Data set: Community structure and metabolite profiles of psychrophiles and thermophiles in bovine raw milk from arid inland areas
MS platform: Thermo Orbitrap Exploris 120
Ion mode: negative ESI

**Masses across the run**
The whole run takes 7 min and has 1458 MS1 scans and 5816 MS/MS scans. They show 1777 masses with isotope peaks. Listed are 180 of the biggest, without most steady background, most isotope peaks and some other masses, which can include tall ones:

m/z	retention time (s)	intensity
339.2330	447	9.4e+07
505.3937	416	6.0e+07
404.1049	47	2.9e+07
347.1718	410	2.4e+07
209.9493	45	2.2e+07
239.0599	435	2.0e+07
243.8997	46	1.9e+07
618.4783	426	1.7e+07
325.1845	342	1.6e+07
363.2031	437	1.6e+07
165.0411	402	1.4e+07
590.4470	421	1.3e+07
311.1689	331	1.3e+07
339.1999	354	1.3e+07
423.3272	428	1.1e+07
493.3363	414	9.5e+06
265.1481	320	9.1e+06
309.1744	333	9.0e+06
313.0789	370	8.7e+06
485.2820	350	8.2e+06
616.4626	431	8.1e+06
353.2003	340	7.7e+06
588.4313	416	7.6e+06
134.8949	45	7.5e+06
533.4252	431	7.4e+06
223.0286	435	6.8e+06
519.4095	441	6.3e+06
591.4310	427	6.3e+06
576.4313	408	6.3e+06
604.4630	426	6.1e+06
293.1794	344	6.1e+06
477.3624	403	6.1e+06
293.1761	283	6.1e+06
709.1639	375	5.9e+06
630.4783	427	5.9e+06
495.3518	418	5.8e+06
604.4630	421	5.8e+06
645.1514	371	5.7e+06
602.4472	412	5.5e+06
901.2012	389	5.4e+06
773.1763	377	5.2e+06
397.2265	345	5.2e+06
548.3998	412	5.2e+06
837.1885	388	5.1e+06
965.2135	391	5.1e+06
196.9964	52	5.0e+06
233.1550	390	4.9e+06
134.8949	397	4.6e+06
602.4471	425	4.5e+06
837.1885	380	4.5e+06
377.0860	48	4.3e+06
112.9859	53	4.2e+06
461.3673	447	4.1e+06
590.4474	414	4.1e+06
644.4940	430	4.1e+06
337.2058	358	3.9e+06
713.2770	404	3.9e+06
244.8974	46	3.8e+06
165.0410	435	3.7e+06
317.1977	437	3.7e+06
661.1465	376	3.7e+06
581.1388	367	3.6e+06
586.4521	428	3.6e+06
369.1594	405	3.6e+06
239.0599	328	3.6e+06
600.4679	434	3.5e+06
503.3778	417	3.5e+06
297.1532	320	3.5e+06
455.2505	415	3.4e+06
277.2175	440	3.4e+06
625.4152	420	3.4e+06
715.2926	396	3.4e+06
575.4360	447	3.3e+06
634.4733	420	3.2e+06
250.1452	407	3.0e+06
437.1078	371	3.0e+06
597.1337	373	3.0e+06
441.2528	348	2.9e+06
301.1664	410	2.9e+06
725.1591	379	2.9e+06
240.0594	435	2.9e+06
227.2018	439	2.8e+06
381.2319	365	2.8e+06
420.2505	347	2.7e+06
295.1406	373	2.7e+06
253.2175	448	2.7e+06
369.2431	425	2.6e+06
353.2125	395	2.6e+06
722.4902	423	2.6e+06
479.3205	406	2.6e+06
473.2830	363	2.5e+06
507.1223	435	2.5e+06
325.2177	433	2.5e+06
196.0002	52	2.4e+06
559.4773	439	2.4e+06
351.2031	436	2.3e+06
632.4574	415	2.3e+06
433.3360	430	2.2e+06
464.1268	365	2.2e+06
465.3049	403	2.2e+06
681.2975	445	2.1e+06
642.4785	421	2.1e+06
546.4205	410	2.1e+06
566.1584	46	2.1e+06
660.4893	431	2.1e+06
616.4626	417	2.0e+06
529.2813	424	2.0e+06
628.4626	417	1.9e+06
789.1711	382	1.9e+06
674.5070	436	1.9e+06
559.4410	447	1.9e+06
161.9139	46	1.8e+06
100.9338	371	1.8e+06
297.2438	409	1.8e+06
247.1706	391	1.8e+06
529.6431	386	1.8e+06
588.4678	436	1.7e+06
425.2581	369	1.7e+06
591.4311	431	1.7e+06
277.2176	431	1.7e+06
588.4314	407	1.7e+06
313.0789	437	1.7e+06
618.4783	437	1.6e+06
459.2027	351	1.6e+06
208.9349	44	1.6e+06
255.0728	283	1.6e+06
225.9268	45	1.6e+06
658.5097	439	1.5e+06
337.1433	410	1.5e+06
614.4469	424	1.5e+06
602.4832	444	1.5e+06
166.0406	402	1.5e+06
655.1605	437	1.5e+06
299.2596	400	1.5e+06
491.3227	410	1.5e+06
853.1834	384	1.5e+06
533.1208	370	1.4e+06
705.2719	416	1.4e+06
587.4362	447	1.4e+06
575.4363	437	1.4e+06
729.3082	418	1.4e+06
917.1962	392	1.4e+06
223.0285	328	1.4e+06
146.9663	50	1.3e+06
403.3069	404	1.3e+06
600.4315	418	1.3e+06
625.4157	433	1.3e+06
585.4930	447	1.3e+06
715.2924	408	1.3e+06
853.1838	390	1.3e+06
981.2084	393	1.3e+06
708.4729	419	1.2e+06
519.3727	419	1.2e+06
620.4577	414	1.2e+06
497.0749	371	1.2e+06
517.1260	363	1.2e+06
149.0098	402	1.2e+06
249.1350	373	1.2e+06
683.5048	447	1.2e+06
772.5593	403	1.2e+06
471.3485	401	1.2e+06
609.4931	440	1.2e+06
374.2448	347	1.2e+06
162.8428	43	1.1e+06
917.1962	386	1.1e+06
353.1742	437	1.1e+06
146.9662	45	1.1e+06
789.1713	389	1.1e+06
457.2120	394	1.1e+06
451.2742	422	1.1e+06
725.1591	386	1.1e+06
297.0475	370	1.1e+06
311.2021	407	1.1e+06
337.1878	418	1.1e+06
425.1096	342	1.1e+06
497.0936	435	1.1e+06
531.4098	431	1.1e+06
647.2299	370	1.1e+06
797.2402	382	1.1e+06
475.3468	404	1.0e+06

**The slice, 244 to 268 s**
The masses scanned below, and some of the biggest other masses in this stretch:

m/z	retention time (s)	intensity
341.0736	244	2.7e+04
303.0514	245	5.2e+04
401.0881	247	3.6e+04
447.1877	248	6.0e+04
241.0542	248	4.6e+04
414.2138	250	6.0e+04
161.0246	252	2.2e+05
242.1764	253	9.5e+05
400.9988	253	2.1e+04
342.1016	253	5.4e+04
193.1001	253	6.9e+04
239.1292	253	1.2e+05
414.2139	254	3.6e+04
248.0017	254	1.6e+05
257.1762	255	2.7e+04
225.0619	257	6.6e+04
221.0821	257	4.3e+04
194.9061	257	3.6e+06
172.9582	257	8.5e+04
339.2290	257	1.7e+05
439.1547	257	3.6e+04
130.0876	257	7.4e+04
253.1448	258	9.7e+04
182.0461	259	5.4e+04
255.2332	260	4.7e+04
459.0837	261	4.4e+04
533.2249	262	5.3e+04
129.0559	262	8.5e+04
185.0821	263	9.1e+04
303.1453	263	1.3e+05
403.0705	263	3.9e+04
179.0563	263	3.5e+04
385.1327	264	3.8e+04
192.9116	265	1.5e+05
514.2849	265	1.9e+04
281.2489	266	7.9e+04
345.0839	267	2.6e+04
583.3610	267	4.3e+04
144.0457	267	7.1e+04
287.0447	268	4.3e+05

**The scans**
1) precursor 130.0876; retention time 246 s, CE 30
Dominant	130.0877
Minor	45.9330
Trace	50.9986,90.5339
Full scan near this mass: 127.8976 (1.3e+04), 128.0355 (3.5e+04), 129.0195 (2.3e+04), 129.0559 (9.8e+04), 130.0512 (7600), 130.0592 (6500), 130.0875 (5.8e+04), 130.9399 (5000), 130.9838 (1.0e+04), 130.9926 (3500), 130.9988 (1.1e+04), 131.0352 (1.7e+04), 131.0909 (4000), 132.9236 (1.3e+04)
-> The ion is C6H12NO2-. This scan alone may not settle the call.

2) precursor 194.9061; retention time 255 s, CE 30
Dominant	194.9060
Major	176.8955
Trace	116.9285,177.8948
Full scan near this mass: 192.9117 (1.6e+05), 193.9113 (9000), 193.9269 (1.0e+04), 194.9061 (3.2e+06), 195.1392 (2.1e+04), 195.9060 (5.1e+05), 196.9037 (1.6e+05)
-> Reads as inorganic or metal-containing ion. (p = 0.80)

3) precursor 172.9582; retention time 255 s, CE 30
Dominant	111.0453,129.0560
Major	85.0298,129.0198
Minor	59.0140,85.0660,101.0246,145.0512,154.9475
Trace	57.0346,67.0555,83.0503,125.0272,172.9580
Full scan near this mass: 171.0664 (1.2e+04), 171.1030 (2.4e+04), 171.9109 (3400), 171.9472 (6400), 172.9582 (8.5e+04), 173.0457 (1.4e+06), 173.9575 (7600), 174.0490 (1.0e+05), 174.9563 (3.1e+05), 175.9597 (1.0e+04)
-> No annotation. The spectrum may be mixed.

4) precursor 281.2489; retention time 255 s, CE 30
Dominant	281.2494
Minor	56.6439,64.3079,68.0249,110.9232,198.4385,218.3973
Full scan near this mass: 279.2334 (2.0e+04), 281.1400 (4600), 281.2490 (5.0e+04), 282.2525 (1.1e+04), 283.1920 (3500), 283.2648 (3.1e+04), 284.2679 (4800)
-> The ion is C18H33O2-. This scan alone may not settle the call.

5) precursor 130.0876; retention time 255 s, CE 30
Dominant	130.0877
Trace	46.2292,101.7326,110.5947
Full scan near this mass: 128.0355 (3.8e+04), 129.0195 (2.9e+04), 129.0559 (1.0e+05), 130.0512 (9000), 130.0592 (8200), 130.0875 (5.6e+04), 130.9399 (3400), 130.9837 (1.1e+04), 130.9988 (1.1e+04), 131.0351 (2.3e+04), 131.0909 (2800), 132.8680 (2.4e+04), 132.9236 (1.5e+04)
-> The ion is C6H12NO2-. This scan alone may not settle the call.

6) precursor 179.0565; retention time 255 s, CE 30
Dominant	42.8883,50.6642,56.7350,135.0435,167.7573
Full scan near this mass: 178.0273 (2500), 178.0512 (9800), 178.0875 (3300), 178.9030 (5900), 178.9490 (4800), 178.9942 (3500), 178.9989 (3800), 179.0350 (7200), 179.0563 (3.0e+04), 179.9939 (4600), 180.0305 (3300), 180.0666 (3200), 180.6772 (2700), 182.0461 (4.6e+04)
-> The ion is C6H11O6-. This scan alone may not settle the call. Much of the strong signal is not assigned to this ion.

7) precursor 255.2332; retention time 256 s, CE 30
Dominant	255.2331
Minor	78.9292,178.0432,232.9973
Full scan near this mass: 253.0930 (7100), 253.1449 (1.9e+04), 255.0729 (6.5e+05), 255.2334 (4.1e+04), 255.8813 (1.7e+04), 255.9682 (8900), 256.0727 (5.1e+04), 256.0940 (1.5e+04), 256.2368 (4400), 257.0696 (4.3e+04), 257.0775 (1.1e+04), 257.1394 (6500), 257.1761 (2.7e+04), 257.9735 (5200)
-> Best ion formula, uncertain: C16H31O2-. The spectrum may be mixed.

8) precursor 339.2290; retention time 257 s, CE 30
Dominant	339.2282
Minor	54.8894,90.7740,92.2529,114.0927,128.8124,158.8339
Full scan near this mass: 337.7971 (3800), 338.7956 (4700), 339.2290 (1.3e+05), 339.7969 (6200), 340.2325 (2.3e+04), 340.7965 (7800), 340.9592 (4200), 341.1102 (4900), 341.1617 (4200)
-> The ion is C18H31N2O4-. This scan alone may not settle the call.

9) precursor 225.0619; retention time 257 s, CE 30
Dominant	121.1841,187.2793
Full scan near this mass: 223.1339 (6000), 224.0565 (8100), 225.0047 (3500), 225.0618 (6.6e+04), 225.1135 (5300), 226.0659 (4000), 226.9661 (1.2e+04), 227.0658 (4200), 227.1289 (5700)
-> The ion is C7H13O8-. This scan alone may not settle the call. Much of the strong signal is not assigned to this ion.

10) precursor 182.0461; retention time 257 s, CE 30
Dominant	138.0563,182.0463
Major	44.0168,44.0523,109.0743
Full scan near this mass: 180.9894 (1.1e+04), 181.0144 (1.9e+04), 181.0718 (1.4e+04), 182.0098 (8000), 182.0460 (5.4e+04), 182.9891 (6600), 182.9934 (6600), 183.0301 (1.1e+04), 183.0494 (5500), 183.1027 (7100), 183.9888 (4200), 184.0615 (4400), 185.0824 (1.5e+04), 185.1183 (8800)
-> C8H8NO4-; most likely C8H9NO4 as [M-H]-. No structure assigned.

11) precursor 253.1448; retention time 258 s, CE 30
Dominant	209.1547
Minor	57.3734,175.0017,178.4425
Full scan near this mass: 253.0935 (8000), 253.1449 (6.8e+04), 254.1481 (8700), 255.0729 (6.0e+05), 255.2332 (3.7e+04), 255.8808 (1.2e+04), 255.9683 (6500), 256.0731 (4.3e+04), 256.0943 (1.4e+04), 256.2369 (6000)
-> C14H21O4-; most likely C14H22O4 as [M-H]-. No structure assigned. This scan alone may not settle the call. (p = 0.78).
Peak assignments:
  m/z 209.1547 C13H21O2- loss of CO2
Chance of each structure for C14H22O4 [M-H]-:
  C=C1C(=O)OC(CCCCCCCC)C1C(=O)O: 0.38
  other: 0.62

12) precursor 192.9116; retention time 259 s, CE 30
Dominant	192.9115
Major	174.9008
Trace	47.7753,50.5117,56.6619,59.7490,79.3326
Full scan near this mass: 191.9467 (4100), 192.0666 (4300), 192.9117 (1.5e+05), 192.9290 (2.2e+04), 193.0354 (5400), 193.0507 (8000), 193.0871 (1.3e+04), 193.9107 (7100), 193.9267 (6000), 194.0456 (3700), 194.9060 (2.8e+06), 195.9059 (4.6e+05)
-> Reads as inorganic or metal-containing ion. This scan alone may not settle the call. (p = 0.78)

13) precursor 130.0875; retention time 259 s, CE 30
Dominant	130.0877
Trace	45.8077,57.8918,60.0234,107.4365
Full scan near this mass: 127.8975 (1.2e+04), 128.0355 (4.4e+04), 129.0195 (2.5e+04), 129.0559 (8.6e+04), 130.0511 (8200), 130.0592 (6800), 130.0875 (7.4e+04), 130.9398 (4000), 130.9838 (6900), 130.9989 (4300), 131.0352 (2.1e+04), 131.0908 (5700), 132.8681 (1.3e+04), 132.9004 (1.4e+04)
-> The ion is C6H12NO2-. This scan alone may not settle the call.

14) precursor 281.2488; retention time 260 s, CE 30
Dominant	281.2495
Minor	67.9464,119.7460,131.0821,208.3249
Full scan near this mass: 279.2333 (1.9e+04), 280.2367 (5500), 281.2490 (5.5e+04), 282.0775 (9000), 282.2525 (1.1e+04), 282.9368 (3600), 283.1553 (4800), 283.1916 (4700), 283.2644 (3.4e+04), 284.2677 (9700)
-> Best ion formula, uncertain: C18H33O2-. This scan alone may not settle the call.

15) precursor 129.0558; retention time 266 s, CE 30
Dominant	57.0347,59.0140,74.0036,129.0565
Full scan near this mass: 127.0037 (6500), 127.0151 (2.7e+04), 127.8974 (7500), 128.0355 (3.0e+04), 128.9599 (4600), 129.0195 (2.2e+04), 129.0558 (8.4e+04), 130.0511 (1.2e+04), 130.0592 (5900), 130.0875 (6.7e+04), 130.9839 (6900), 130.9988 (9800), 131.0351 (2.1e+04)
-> C6H9O3-; most likely C6H10O3 as [M-H]-. No structure assigned. (p = 0.89).
Peak assignments:
  m/z 129.0565 precursor
  m/z 59.0140 C2H3O2- loss of C4H6O
  m/z 57.0347 C3H5O- loss of C3H4O2
Chance of each structure for C6H10O3 [M-H]-:
  4-Acetylbutyric acid, CC(=O)CCCC(=O)O: 0.18
  4-hydroxy-5,5-dimethyloxolan-2-one, CC1(C)OC(=O)CC1O: 0.12
  2-(hydroxymethyl)-5-methylideneoxolan-3-ol, C=C1CC(O)C(CO)O1: 0.09
  Mevalolactone, CC1(O)CCOC(=O)C1: 0.09
  other: 0.52

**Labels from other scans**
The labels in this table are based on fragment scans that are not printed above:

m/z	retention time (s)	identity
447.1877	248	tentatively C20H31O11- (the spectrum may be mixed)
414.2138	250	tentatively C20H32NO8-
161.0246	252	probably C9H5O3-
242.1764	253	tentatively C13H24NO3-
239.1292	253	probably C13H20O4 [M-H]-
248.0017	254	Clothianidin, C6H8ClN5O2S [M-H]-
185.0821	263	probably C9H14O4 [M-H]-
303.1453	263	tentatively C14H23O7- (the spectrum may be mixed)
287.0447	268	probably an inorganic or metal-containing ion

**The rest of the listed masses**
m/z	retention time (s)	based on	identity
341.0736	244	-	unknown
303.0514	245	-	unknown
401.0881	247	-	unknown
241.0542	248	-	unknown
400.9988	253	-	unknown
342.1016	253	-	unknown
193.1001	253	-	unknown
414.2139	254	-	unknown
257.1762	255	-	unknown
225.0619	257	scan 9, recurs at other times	probably C7H13O8- (the spectrum may be mixed) (perhaps background, or a peak's tail)
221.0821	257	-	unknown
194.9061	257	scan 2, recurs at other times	probably an inorganic or metal-containing ion (perhaps background, or a peak's tail)
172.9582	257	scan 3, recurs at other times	unknown (perhaps background, or a peak's tail)
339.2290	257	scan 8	probably C18H31N2O4-
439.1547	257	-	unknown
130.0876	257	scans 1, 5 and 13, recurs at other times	probably C6H12NO2- (perhaps background, or a peak's tail)
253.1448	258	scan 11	probably C14H22O4 [M-H]-
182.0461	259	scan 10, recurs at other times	probably C8H9NO4 [M-H]- (perhaps background, or a peak's tail)
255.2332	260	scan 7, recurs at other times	tentatively C16H31O2- (the spectrum may be mixed) (perhaps background, or a peak's tail)
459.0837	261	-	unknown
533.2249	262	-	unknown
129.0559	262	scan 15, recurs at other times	probably C6H10O3 [M-H]- (perhaps background, or a peak's tail)
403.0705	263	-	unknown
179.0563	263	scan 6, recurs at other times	probably C6H11O6- (the spectrum may be mixed) (perhaps background, or a peak's tail)
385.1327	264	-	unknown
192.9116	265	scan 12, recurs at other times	probably an inorganic or metal-containing ion (perhaps background, or a peak's tail)
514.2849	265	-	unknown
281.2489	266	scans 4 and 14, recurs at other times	probably C18H33O2- (perhaps background, or a peak's tail)
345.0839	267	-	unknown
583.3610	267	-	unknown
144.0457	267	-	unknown